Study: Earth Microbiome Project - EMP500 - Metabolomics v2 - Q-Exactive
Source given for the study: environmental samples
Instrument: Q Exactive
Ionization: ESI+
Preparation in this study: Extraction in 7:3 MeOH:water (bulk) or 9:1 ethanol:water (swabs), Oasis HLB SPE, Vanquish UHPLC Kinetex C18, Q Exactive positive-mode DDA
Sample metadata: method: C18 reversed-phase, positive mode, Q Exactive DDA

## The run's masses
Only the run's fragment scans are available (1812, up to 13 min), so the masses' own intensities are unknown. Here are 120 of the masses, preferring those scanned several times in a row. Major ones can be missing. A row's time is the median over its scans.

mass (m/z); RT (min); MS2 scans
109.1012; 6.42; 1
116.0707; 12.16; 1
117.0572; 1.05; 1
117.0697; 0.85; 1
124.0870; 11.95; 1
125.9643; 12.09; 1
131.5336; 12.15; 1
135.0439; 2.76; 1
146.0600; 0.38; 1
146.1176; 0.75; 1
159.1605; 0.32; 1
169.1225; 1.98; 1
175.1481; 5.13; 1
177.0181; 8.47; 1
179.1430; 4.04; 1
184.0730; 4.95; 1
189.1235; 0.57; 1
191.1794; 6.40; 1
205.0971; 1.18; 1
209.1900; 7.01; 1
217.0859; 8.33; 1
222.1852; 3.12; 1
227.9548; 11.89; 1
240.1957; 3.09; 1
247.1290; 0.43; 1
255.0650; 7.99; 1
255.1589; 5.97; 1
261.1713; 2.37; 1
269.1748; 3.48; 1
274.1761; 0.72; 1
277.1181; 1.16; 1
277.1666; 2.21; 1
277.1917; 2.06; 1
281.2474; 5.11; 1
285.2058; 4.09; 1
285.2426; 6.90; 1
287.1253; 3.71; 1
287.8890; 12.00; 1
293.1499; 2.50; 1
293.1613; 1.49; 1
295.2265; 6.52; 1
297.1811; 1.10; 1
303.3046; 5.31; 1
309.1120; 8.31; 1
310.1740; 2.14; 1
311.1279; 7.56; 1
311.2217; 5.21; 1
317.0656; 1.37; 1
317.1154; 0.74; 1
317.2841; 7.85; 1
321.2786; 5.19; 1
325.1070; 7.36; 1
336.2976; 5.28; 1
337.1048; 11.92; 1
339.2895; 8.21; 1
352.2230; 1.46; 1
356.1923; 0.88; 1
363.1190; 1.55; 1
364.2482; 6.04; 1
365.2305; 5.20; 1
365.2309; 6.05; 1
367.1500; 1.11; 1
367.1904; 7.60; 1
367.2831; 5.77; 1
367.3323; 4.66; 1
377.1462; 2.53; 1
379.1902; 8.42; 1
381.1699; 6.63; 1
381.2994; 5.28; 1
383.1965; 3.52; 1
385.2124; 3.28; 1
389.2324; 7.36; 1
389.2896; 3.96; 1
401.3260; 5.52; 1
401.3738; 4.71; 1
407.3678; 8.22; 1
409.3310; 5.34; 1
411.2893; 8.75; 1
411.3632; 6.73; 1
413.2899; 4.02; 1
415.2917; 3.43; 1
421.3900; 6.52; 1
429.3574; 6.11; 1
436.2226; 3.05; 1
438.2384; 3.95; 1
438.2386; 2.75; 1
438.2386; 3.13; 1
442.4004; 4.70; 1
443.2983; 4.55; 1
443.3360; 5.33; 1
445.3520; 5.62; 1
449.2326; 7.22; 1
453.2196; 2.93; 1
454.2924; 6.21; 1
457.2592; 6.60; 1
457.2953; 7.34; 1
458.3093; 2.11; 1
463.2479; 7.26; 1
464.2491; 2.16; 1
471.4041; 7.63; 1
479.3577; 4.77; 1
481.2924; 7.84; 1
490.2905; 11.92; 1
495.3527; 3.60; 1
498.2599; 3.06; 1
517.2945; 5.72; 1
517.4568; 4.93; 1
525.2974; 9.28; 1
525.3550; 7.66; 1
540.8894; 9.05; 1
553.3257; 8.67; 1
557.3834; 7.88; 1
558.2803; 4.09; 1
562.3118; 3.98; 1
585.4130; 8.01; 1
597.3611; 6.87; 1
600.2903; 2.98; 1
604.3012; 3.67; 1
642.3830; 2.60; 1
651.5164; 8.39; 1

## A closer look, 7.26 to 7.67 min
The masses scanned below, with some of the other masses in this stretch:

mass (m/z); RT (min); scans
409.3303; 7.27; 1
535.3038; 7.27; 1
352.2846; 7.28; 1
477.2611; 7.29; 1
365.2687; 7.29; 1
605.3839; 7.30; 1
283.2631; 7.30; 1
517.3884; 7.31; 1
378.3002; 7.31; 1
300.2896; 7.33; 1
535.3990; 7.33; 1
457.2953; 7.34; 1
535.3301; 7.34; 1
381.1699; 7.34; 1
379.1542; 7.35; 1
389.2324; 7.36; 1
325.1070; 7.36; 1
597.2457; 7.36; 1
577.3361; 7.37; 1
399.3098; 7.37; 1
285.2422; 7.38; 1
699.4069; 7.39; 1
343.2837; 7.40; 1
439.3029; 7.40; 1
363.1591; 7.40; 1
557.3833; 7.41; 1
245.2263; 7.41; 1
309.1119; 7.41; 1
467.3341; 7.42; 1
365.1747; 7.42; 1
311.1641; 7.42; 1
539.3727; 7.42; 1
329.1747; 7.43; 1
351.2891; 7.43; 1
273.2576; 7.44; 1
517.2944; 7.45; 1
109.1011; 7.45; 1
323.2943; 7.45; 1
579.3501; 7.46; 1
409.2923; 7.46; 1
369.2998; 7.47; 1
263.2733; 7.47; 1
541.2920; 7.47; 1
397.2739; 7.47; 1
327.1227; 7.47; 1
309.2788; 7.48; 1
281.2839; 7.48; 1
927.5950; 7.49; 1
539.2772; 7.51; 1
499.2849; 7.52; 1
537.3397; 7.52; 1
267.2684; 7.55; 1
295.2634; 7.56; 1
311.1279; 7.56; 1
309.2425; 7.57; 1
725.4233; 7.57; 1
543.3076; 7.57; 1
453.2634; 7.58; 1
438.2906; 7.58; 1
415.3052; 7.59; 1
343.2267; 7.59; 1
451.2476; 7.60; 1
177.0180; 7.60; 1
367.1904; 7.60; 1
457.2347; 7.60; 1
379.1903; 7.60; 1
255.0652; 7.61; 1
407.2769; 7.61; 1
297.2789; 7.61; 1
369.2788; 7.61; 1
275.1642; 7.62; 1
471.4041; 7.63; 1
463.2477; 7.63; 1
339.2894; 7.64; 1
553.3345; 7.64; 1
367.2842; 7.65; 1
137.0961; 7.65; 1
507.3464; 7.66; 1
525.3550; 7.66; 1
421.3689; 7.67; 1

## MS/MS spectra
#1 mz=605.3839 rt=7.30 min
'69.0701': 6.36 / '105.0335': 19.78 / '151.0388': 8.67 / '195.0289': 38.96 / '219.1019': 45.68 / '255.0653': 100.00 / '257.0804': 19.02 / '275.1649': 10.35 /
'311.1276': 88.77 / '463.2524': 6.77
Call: Likely formula C38H52O6 ([M+H]+, ion C38H53O6+).
Annotated peaks:
69.0701 C5H9+
105.0335 C7H5O+
151.0388 C8H7O3+
195.0289 C9H7O5+
219.1019 C13H15O3+
255.0653 C15H11O4+
257.0804 C15H13O4+
275.1649 C17H23O3+
311.1276 C19H19O4+

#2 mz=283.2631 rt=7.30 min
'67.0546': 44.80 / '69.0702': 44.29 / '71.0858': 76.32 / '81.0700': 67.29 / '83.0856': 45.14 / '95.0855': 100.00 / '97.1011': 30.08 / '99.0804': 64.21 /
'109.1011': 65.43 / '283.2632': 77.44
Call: Likely formula C18H34O2 ([M+H]+, ion C18H35O2+).
Annotated peaks:
67.0546 C5H7+
69.0702 C5H9+
71.0858 C5H11+
81.0700 C6H9+
83.0856 C6H11+
95.0855 C7H11+ loss of C11H24O2
97.1011 C7H13+ loss of C11H22O2
99.0804 C6H11O+ loss of C12H24O
109.1011 C8H13+ loss of C10H22O2
283.2632 precursor

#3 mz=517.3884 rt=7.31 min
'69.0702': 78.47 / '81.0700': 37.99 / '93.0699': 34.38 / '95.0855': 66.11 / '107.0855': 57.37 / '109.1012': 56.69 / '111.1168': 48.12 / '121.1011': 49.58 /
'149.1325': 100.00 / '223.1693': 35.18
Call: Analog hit: alisol A 24-acetate | CC(=O)OC(C(O)CC(C)C1=C2CC(O)C3C4(C)CCC(=O)C(C)(C)C4CCC3(C)C2(C)CC1)C(C)(C)O | [M+H-H2O]+ | delta +2.0157 | +H2. Ion formula C32H53O5+. Treat the relationship as a lead only.
Annotated peaks:
69.0702 C5H9+
81.0700 C6H9+
93.0699 C7H9+
95.0855 C7H11+
107.0855 C8H11+
109.1012 C8H13+
111.1168 C8H15+
149.1325 C11H17+

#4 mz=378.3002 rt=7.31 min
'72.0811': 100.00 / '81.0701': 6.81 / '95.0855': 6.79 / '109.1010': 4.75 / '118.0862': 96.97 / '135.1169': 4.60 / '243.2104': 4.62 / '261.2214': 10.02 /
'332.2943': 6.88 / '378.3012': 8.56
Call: Composition C23H40NO3+; not identified further. Likely class: Carboxylic acids and derivatives.
Annotated peaks:
72.0811 C4H10N+
81.0701 C6H9+
95.0855 C7H11+
109.1010 C8H13+
118.0862 C5H12NO2+
243.2104 C18H27+ loss of C5H13NO3
261.2214 C18H29O+ loss of C5H11NO2
332.2943 C22H38NO+ loss of CH2O2
378.3012 precursor

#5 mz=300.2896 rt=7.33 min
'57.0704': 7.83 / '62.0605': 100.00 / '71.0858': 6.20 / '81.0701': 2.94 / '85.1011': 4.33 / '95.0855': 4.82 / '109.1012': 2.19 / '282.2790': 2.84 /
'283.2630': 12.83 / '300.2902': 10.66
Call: [M+H]+ of Palmitoylethanolamide (C18H37NO2); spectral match. C(CCCCCCCCCC)CCCCC(=O)NCCO Chain isomers are possible. Compound class: Organic acids and derivatives / Carboximidic acids and derivatives.
Annotated peaks:
57.0704 C4H9+
62.0605 C2H8NO+
71.0858 C5H11+
81.0701 C6H9+
85.1011 C6H13+
95.0855 C7H11+
109.1012 C8H13+
282.2790 C18H36NO+ loss of H2O
283.2630 C18H35O2+ loss of NH3
300.2902 precursor

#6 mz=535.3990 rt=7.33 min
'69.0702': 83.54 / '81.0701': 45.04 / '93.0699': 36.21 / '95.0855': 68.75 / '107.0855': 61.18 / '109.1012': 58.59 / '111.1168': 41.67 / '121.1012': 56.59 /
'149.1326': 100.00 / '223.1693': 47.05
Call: Likely formula C32H54O6 ([M+H]+, ion C32H55O6+).
Chance of each structure:
C=CC=CC(C)C1OC(=O)CCC=CC(C)C(O)CC(O)C=CC(C)C(O)C(C)CC(C)CCC(O)C1C as [M+H]+ 0.26
14-Deacetyl eurylene, CC(=O)OC(CCC(O)C1(C)CCC(C(C)(O)CCC=C(C)C)O1)C1(C)CCC(C(C)(O)CCC=C(C)C)O1 as [M+H-H2O]+ 0.04
CC=C(C)CC(C)C(O)C(C)C1OC2(CCC(C)C(C(C)C(O)C(C)C=CC=CC=O)O2)CC(OC)C1C as [M+H]+ (in silico) 0.03
none of these 0.67
Annotated peaks:
69.0702 C5H9+
81.0701 C6H9+
93.0699 C7H9+
95.0855 C7H11+
107.0855 C8H11+
109.1012 C8H13+
111.1168 C8H15+
149.1326 C11H17+
223.1693 C14H23O2+

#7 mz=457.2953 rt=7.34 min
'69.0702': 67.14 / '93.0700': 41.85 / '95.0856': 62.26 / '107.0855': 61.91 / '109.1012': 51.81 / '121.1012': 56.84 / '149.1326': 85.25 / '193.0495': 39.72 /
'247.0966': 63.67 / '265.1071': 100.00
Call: Composition C28H41O5+; not identified further.
Annotated peaks:
69.0702 C5H9+
93.0700 C7H9+
95.0856 C7H11+
107.0855 C8H11+
109.1012 C8H13+
149.1326 C11H17+
193.0495 C10H9O4+
247.0966 C14H15O4+
265.1071 C14H17O5+ loss of C14H24

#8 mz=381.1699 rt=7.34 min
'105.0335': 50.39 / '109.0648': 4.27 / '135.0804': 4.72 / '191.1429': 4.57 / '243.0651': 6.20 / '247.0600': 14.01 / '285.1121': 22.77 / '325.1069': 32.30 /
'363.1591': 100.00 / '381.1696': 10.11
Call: Composition C23H25O5+; not identified further. Likely class: Benzene and substituted derivatives.
Annotated peaks:
105.0335 C7H5O+
109.0648 C7H9O+
135.0804 C9H11O+
191.1429 C13H19O+ loss of C10H6O4
243.0651 C14H11O4+ loss of C9H14O
247.0600 C13H11O5+ loss of C10H14
285.1121 C17H17O4+ loss of C6H8O
325.1069 C19H17O5+ loss of C4H8
363.1591 C23H23O4+ loss of H2O
381.1696 precursor

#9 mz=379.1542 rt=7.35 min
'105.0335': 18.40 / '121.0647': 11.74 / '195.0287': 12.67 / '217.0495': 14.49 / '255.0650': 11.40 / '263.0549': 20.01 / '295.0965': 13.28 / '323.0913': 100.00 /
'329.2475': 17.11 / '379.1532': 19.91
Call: Ion formula probably C23H23O5+. Likely class: Benzopyrans.
Annotated peaks:
105.0335 C7H5O+
121.0647 C8H9O+
195.0287 C9H7O5+ loss of C14H16
217.0495 C12H9O4+ loss of C11H14O
255.0650 C15H11O4+ loss of C8H12O
295.0965 C18H15O4+ loss of C5H8O
323.0913 C19H15O5+ loss of C4H8
379.1532 precursor

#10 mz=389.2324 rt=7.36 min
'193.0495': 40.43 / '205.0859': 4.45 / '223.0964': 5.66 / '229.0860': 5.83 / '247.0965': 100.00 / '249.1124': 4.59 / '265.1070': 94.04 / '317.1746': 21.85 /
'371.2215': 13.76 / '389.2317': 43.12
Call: Composition C23H33O5+; not identified further. Likely class: Benzopyrans.
Annotated peaks:
193.0495 C10H9O4+ loss of C13H24O
205.0859 C12H13O3+ loss of C11H20O2
223.0964 C12H15O4+ loss of C11H18O
229.0860 C14H13O3+ loss of C9H20O2
247.0965 C14H15O4+ loss of C9H18O
249.1124 C14H17O4+ loss of C9H16O
265.1070 C14H17O5+ loss of C9H16
317.1746 C19H25O4+ loss of C4H8O
371.2215 C23H31O4+ loss of H2O
389.2317 precursor

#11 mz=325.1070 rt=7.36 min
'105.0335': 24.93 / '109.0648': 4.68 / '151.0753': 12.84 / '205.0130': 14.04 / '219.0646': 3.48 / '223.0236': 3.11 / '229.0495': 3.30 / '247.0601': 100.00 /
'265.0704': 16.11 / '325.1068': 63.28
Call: Composition C19H17O5+; not identified further.
Annotated peaks:
105.0335 C7H5O+
109.0648 C7H9O+
151.0753 C9H11O2+ loss of C10H6O3
247.0601 C13H11O5+ loss of C6H6
325.1068 precursor

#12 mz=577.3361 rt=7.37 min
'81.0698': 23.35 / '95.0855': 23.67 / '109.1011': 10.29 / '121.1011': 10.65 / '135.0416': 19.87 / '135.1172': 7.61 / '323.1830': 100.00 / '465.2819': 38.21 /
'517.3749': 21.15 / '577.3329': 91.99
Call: Ranked ion formulas (unconfirmed): C30H50NaO9+, score 0.09. Small ions: 109.1011 C8H13+, 95.0855 C7H11+, 81.0698 C6H9+.

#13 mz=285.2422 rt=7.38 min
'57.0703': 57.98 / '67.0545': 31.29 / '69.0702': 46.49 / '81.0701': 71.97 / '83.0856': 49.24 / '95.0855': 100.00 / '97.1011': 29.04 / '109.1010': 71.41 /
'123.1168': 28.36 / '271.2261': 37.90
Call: Composition C17H33O3+; not identified further.
Annotated peaks:
57.0703 C4H9+
67.0545 C5H7+
69.0702 C5H9+
81.0701 C6H9+
83.0856 C6H11+
95.0855 C7H11+ loss of C10H22O3
97.1011 C7H13+ loss of C10H20O3
109.1010 C8H13+ loss of C9H20O3
271.2261 C16H31O3+ loss of CH2

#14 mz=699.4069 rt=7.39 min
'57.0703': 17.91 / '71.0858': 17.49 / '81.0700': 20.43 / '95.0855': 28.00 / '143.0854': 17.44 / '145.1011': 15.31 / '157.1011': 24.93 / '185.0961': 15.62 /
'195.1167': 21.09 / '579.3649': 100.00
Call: Likely formula C38H60O10 ([M+Na]+, ion C38H60NaO10+). Likely class: Prenol lipids.
Annotated peaks:
57.0703 C4H9+
71.0858 C5H11+
81.0700 C6H9+
95.0855 C7H11+
143.0854 C11H11+
145.1011 C11H13+
157.1011 C12H13+
185.0961 C13H13O+
195.1167 C15H15+
579.3649 C34H52NaO6+ loss of C4H8O4

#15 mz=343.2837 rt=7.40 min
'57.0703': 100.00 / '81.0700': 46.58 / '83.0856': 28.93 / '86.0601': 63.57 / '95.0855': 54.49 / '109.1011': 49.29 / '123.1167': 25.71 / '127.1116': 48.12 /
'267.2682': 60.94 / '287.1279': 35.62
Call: Ion formula probably C20H39O4+.
Annotated peaks:
57.0703 C4H9+
81.0700 C6H9+
83.0856 C6H11+
95.0855 C7H11+
109.1011 C8H13+
127.1116 C8H15O+
267.2682 C18H35O+ loss of C2H4O3

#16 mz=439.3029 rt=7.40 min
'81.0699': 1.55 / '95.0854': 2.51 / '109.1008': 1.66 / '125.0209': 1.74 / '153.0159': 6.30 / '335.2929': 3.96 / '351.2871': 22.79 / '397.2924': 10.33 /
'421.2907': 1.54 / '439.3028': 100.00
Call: Likely formula C23H44O6 ([M+Na]+, ion C23H44NaO6+). This scan alone may not settle the call.
Annotated peaks:
81.0699 C6H9+
95.0854 C7H11+
109.1008 C8H13+
125.0209 C4H6NaO3+
153.0159 C5H6NaO4+
335.2929 C20H40NaO2+ loss of C3H4O4
351.2871 C20H40NaO3+ loss of C3H4O3
397.2924 C21H42NaO5+ loss of C2H2O
439.3028 precursor

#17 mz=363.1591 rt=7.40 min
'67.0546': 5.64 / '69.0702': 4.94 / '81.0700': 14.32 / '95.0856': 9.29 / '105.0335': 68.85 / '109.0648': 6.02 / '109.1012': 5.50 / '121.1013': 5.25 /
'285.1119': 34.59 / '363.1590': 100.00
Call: Composition C23H23O4+; not identified further. Likely class: Benzene and substituted derivatives.
Annotated peaks:
67.0546 C5H7+
69.0702 C5H9+
81.0700 C6H9+
95.0856 C7H11+
105.0335 C7H5O+
109.0648 C7H9O+
109.1012 C8H13+
285.1119 C17H17O4+ loss of C6H6
363.1590 precursor

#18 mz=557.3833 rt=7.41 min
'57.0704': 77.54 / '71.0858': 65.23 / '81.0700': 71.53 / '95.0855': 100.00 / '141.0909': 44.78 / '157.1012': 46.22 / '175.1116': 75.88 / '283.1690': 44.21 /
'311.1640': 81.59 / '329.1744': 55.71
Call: Likely formula C34H52O6 ([M+H]+, ion C34H53O6+).
Annotated peaks:
57.0704 C4H9+
71.0858 C5H11+
81.0700 C6H9+
95.0855 C7H11+
141.0909 C8H13O2+
157.1012 C12H13+
175.1116 C12H15O+
283.1690 C19H23O2+
311.1640 C20H23O3+
329.1744 C20H25O4+

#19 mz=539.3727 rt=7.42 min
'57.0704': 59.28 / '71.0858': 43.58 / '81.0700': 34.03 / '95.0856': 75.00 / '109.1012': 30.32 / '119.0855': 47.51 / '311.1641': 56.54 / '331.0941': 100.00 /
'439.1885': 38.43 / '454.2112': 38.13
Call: Comes out with scan 18, and together they fit one molecule, C34H52O6, as [M+H]+ there and [M+H-H2O]+ here. The ion is then C34H51O5+.
Chance of each structure:
CCCCCCCCCCCCCC(=O)OC12CC(C)C34OC35C=C(C)C(=O)C5(O)CC(CO)=CC4C1C2(C)C as [M+H-H2O]+ 0.05
CCCCCCCCCCCCCC(=O)OC12CC(C)C3(O)C(C=C(CO)CC4(O)C(=O)C(C)=CC43O)C1C2(C)C as [M+H-2H2O]+ 0.04
C=C(C)C12CC(C)C34OC(CCCCCCCCCCCCC)(OC1C3C=C(CO)CC1(O)C(=O)C(C)=CC14)O2 as [M+H-H2O]+ 0.03
none of these 0.88
Annotated peaks:
57.0704 C4H9+
71.0858 C5H11+
81.0700 C6H9+
95.0856 C7H11+
109.1012 C8H13+
119.0855 C9H11+
311.1641 C20H23O3+

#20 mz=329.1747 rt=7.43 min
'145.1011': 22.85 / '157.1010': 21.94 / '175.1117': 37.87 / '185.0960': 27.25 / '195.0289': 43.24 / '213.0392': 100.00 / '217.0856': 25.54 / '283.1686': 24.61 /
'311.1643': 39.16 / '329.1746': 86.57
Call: Composition C20H25O4+; not identified further.
Annotated peaks:
145.1011 C11H13+ loss of C9H12O4
157.1010 C12H13+ loss of C8H12O4
175.1117 C12H15O+ loss of C8H10O3
185.0960 C13H13O+ loss of C7H12O3
217.0856 C13H13O3+ loss of C7H12O
283.1686 C19H23O2+ loss of CH2O2
311.1643 C20H23O3+ loss of H2O
329.1746 precursor

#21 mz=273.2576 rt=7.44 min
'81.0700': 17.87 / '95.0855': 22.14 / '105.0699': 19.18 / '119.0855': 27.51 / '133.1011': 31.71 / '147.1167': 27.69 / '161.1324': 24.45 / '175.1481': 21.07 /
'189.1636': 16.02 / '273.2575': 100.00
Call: Composition C20H33+; not identified further.
Annotated peaks:
81.0700 C6H9+ loss of C14H24
95.0855 C7H11+ loss of C13H22
105.0699 C8H9+ loss of C12H24
119.0855 C9H11+ loss of C11H22
147.1167 C11H15+ loss of C9H18
161.1324 C12H17+ loss of C8H16
175.1481 C13H19+ loss of C7H14
189.1636 C14H21+ loss of C6H12
273.2575 precursor

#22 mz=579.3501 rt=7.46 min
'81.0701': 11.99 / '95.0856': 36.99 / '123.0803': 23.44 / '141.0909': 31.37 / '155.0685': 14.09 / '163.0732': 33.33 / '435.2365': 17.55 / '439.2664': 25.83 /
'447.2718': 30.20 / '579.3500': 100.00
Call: Small ions: 141.0909 C8H13O2+, 123.0803 C8H11O+, 95.0856 C7H11+, 81.0701 C6H9+.

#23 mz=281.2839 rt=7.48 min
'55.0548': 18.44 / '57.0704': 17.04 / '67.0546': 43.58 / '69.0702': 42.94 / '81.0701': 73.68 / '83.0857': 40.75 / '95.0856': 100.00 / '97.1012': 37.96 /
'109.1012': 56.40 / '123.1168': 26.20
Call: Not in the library, but it fragments like FOH 18:2 offset by +14.0157 = +CH2. Likely C19H36O, observed as [M+H]+. Likely change: one more CH2 (methylated form or homolog).
Annotated peaks:
55.0548 C4H7+
57.0704 C4H9+
67.0546 C5H7+
69.0702 C5H9+
81.0701 C6H9+
83.0857 C6H11+ loss of C13H26O
95.0856 C7H11+ loss of C12H26O
97.1012 C7H13+ loss of C12H24O
109.1012 C8H13+ loss of C11H24O

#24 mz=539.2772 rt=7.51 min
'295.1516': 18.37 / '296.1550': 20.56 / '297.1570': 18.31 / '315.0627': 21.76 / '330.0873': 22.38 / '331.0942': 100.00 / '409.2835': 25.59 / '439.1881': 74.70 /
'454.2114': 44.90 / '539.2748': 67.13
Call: Likely formula C33H40O5 ([M+Na]+, ion C33H40NaO5+). This ion alone may not settle the call.
Annotated peaks:
295.1516 C14H24NaO5+
296.1550 C23H20+•
315.0627 C18H12NaO4+
330.0873 C19H15NaO4+•
331.0942 C19H16NaO4+
439.1881 C27H28NaO4+ loss of C6H12O
454.2114 C28H31NaO4+•
539.2748 precursor

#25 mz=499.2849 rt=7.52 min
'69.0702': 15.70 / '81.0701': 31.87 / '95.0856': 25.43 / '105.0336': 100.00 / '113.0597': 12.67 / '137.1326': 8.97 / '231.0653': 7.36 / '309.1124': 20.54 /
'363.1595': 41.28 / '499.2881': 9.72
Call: Ion formula probably C33H39O4+.
Annotated peaks:
69.0702 C5H9+
81.0701 C6H9+
95.0856 C7H11+
105.0336 C7H5O+
113.0597 C6H9O2+
137.1326 C10H17+
231.0653 C13H11O4+
309.1124 C19H17O4+ loss of C14H22
363.1595 C23H23O4+ loss of C10H16
499.2881 precursor

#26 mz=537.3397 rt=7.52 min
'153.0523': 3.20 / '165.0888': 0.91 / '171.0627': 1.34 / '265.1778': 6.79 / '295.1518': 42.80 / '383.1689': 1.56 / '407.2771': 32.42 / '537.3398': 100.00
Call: Likely formula C28H50O8 ([M+Na]+, ion C28H50NaO8+).
Annotated peaks:
153.0523 C6H10NaO3+
265.1778 C14H26NaO3+
295.1518 C14H24NaO5+
407.2771 C22H40NaO5+ loss of C6H10O3
537.3398 precursor

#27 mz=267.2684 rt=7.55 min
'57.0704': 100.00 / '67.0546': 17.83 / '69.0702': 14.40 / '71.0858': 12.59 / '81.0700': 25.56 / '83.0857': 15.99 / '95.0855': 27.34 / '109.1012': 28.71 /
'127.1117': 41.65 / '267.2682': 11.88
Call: Composition C18H35O+; not identified further. Likely class: Fatty Acyls.
Annotated peaks:
57.0704 C4H9+
67.0546 C5H7+
69.0702 C5H9+ loss of C13H26O
71.0858 C5H11+ loss of C13H24O
81.0700 C6H9+ loss of C12H26O
83.0857 C6H11+ loss of C12H24O
95.0855 C7H11+ loss of C11H24O
109.1012 C8H13+ loss of C10H22O
127.1117 C8H15O+ loss of C10H20
267.2682 precursor

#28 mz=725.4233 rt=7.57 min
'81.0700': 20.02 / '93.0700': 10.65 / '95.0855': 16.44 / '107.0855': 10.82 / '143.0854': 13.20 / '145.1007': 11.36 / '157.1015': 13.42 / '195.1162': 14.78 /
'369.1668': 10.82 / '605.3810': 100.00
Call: Ranked ion formulas (unconfirmed): C40H62NaO10+, score 0.32. Small ions: 157.1015 C12H13+, 145.1007 C11H13+, 143.0854 C11H11+, 107.0855 C8H11+, 95.0855 C7H11+, 93.0700 C7H9+, 81.0700 C6H9+.

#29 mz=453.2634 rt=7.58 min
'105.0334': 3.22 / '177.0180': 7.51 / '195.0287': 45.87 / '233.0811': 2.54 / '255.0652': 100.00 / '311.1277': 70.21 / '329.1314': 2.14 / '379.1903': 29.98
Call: Composition C28H37O5+; not identified further. Likely class: Benzene and substituted derivatives.
Annotated peaks:
177.0180 C9H5O4+
195.0287 C9H7O5+
255.0652 C15H11O4+ loss of C13H26O
311.1277 C19H19O4+ loss of C9H18O
379.1903 C24H27O4+ loss of C4H10O

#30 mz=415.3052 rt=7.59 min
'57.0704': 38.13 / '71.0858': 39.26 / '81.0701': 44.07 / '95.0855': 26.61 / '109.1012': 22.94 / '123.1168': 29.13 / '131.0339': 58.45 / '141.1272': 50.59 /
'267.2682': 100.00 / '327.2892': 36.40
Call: Small ions: 141.1272 C9H17O+, 131.0339 C5H7O4+, 109.1012 C8H13+, 95.0855 C7H11+, 81.0701 C6H9+, 71.0858 C5H11+, 57.0704 C4H9+.

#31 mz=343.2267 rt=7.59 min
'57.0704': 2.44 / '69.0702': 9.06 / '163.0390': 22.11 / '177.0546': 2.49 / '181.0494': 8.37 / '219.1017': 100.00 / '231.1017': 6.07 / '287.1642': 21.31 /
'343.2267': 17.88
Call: Composition C22H31O3+; not identified further.
Annotated peaks:
69.0702 C5H9+
163.0390 C9H7O3+ loss of C13H24
219.1017 C13H15O3+ loss of C9H16
231.1017 C14H15O3+ loss of C8H16
287.1642 C18H23O3+ loss of C4H8
343.2267 precursor

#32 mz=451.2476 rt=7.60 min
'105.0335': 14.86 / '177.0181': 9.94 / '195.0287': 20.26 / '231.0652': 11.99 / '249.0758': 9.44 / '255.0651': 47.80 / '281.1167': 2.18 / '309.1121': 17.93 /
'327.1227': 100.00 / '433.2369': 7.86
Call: Ion formula probably C28H35O5+. Likely class: Benzene and substituted derivatives.
Annotated peaks:
105.0335 C7H5O+
177.0181 C9H5O4+
195.0287 C9H7O5+
231.0652 C13H11O4+
249.0758 C13H13O5+
255.0651 C15H11O4+ loss of C13H24O
309.1121 C19H17O4+ loss of C9H18O
327.1227 C19H19O5+ loss of C9H16
433.2369 C28H33O4+ loss of H2O

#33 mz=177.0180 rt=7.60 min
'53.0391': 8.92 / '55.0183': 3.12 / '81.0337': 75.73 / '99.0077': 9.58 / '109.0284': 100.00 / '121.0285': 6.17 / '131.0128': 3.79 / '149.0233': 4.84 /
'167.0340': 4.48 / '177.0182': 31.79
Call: Composition C9H5O4+; not identified further.
Annotated peaks:
121.0285 C7H5O2+ loss of C2O2
149.0233 C8H5O3+ loss of CO
177.0182 precursor

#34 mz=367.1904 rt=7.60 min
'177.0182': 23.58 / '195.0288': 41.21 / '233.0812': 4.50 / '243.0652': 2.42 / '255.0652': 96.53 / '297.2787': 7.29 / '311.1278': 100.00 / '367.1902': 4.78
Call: Likely formula C23H26O4 ([M+H]+, ion C23H27O4+). Likely class: Benzene and substituted derivatives.
Chance of each structure for C23H26O4 [M+H]+:
Clusiaphenone B, CC(C)=CCc1c(O)c(CC=C(C)C)c(O)c(C(=O)c2ccccc2)c1O 0.45
none of these 0.55
Annotated peaks:
177.0182 C9H5O4+ loss of C14H22
233.0812 C13H13O4+ loss of C10H14
255.0652 C15H11O4+ loss of C8H16
311.1278 C19H19O4+ loss of C4H8
367.1902 precursor

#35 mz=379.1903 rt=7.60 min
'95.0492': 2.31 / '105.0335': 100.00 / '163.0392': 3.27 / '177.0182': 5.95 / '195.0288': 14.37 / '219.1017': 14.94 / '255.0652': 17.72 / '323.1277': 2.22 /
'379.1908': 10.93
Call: Ion formula probably C24H27O4+.
Annotated peaks:
105.0335 C7H5O+
177.0182 C9H5O4+
219.1017 C13H15O3+ loss of C11H12O
255.0652 C15H11O4+ loss of C9H16
379.1908 precursor

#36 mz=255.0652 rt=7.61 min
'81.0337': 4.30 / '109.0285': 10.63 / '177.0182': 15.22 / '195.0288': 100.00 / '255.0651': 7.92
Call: Ion formula probably C15H11O4+. Possibly formed in the source. Some main peaks are unassigned, so the spectrum may be mixed.

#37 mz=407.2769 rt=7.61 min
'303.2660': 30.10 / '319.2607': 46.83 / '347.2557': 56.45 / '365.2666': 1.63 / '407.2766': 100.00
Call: Likely formula C22H40O5 ([M+Na]+, ion C22H40NaO5+).
Annotated peaks:
303.2660 C19H36NaO+ loss of C3H4O4
319.2607 C19H36NaO2+ loss of C3H4O3
347.2557 C20H36NaO3+ loss of C2H4O2
407.2766 precursor

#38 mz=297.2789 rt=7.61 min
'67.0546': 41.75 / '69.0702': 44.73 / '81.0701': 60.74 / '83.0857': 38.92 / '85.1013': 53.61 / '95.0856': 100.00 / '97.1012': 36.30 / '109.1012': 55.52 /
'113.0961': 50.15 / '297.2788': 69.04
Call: Composition C19H37O2+; not identified further.
Annotated peaks:
67.0546 C5H7+
69.0702 C5H9+
81.0701 C6H9+
83.0857 C6H11+
85.1013 C6H13+
95.0856 C7H11+
97.1012 C7H13+
109.1012 C8H13+ loss of C11H24O2
113.0961 C7H13O+ loss of C12H24O
297.2788 precursor

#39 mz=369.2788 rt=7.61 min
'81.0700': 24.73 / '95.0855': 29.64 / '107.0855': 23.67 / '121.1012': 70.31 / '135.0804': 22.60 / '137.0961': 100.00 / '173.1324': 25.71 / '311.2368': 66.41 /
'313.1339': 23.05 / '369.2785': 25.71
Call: Composition C25H37O2+; not identified further. This ion alone may not settle the call.
Annotated peaks:
81.0700 C6H9+
95.0855 C7H11+
107.0855 C8H11+
135.0804 C9H11O+
137.0961 C9H13O+
173.1324 C13H17+ loss of C12H20O2
311.2368 C22H31O+ loss of C3H6O
369.2785 precursor

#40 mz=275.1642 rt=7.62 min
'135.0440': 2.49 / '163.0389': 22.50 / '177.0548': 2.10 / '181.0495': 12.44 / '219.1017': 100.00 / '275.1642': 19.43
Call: Ion formula probably C17H23O3+.
Chance of each structure for C17H22O3 [M+H]+:
Nervogenic acid, CC(C)=CCc1cc(C(=O)O)cc(CC=C(C)C)c1O 0.22
none of these 0.78
Annotated peaks:
163.0389 C9H7O3+ loss of C8H16
219.1017 C13H15O3+ loss of C4H8
275.1642 precursor

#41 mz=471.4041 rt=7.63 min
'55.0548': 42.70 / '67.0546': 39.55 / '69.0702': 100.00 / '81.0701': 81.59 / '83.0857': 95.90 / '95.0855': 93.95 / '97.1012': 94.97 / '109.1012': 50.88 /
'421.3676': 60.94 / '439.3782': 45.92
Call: Ion formula probably C28H55O5+.
Annotated peaks:
55.0548 C4H7+
67.0546 C5H7+
69.0702 C5H9+
81.0701 C6H9+
83.0857 C6H11+
95.0855 C7H11+
97.1012 C7H13+
109.1012 C8H13+
421.3676 C27H49O3+
439.3782 C27H51O4+ loss of CH4O

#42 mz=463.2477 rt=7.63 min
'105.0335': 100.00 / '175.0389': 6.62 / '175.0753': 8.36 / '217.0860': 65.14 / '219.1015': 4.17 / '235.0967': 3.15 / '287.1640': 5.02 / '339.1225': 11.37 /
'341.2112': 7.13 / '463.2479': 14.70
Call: Ion formula probably C29H35O5+.
Annotated peaks:
105.0335 C7H5O+
175.0389 C10H7O3+
175.0753 C11H11O2+
217.0860 C13H13O3+
219.1015 C13H15O3+
287.1640 C18H23O3+ loss of C11H12O2
339.1225 C20H19O5+ loss of C9H16
341.2112 C22H29O3+ loss of C7H6O2
463.2479 precursor

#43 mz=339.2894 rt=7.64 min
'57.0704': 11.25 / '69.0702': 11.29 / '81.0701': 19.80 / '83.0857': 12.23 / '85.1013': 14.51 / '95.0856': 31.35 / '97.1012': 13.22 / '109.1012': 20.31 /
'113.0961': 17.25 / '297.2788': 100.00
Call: Composition C21H39O3+; not identified further.
Annotated peaks:
57.0704 C4H9+
69.0702 C5H9+
81.0701 C6H9+
83.0857 C6H11+
85.1013 C6H13+
95.0856 C7H11+
97.1012 C7H13+
109.1012 C8H13+
113.0961 C7H13O+
297.2788 C19H37O2+ loss of C2H2O

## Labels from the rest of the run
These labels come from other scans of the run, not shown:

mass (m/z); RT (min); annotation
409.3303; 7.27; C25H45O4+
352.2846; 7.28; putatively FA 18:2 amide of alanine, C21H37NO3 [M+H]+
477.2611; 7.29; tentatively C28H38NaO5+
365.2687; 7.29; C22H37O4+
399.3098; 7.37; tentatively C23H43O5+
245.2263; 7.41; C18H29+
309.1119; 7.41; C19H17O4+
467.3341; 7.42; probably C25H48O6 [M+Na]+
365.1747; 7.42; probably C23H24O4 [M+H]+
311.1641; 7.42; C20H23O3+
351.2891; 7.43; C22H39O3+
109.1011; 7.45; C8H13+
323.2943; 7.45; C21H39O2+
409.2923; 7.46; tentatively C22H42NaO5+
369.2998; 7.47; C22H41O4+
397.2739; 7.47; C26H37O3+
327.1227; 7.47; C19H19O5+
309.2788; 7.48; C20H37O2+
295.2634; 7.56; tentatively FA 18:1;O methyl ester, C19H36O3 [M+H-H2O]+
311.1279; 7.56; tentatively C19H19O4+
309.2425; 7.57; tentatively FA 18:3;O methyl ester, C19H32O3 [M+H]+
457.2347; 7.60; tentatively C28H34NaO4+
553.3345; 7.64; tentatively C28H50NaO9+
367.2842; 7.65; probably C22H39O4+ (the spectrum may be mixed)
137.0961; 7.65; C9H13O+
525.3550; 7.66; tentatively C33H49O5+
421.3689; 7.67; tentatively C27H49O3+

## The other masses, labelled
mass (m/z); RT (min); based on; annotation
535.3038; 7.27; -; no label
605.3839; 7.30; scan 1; probably C38H52O6 [M+H]+
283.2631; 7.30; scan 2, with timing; probably [M+H-NH3]+ of the molecule that gives 300.2896 (putatively Palmitoylethanolamide or an isomer)
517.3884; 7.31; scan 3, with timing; probably [M+H-H2O]+ of the molecule that gives 535.3990 (C32H54O6)
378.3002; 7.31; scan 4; C23H40NO3+
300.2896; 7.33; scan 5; putatively Palmitoylethanolamide or an isomer, C18H37NO2 [M+H]+
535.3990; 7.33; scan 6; probably C32H54O6 [M+H]+
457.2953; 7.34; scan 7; C28H41O5+
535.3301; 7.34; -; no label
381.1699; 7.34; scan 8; C23H25O5+
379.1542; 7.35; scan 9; tentatively C23H23O5+
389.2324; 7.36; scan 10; C23H33O5+
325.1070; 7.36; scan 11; C19H17O5+
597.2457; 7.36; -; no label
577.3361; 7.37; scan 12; no label
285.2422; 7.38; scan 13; C17H33O3+
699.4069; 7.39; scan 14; probably C38H60O10 [M+Na]+
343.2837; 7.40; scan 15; tentatively C20H39O4+
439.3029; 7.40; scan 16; probably C23H44O6 [M+Na]+
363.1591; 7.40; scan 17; C23H23O4+
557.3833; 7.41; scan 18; probably C34H52O6 [M+H]+
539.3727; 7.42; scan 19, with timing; probably [M+H-H2O]+ of the molecule that gives 557.3833 (C34H52O6)
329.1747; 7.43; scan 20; C20H25O4+
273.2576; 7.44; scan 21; C20H33+
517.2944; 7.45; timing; probably [M+H]+ of the molecule that gives 539.2772 (C33H40O5)
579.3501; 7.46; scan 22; no label
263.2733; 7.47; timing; probably [M+H-H2O]+ of the molecule that gives 281.2839 (C19H36O)
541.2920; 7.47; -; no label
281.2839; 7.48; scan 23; probably C19H36O [M+H]+
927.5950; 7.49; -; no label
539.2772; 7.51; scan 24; probably C33H40O5 [M+Na]+
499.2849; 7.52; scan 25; tentatively C33H39O4+
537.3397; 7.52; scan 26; probably C28H50O8 [M+Na]+
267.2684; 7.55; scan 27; C18H35O+
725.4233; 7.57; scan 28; no label
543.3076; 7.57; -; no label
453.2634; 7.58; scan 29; C28H37O5+
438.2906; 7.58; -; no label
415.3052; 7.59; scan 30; no label
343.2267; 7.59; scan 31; C22H31O3+
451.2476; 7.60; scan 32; tentatively C28H35O5+
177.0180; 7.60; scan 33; C9H5O4+
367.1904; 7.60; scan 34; probably C23H26O4 [M+H]+
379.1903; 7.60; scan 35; tentatively C24H27O4+
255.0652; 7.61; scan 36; tentatively C15H11O4+ (the spectrum may be mixed)
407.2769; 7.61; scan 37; probably C22H40O5 [M+Na]+
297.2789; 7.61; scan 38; C19H37O2+
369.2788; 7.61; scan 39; probably C25H37O2+
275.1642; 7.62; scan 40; tentatively C17H23O3+
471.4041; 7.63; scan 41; tentatively C28H55O5+
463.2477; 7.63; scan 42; tentatively C29H35O5+
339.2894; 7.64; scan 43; C21H39O3+
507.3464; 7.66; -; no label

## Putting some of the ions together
- At 7.33 min, 2 masses probably come from one molecule, putatively Palmitoylethanolamide or an isomer (C18H37NO2): 300.2896 [M+H]+ and 283.2631 [M+H-NH3]+.
- At 7.33 min, 2 masses probably come from one molecule, C32H54O6: 535.3990 [M+H]+ and 517.3884 [M+H-H2O]+.
- At 7.41 min, 2 masses probably come from one molecule, C34H52O6: 557.3833 [M+H]+ and 539.3727 [M+H-H2O]+.
- At 7.48 min, 2 masses probably come from one molecule, C19H36O: 281.2839 [M+H]+ and 263.2733 [M+H-H2O]+.
- At 7.51 min, 2 masses probably come from one molecule, C33H40O5: 539.2772 [M+Na]+ and 517.2944 [M+H]+.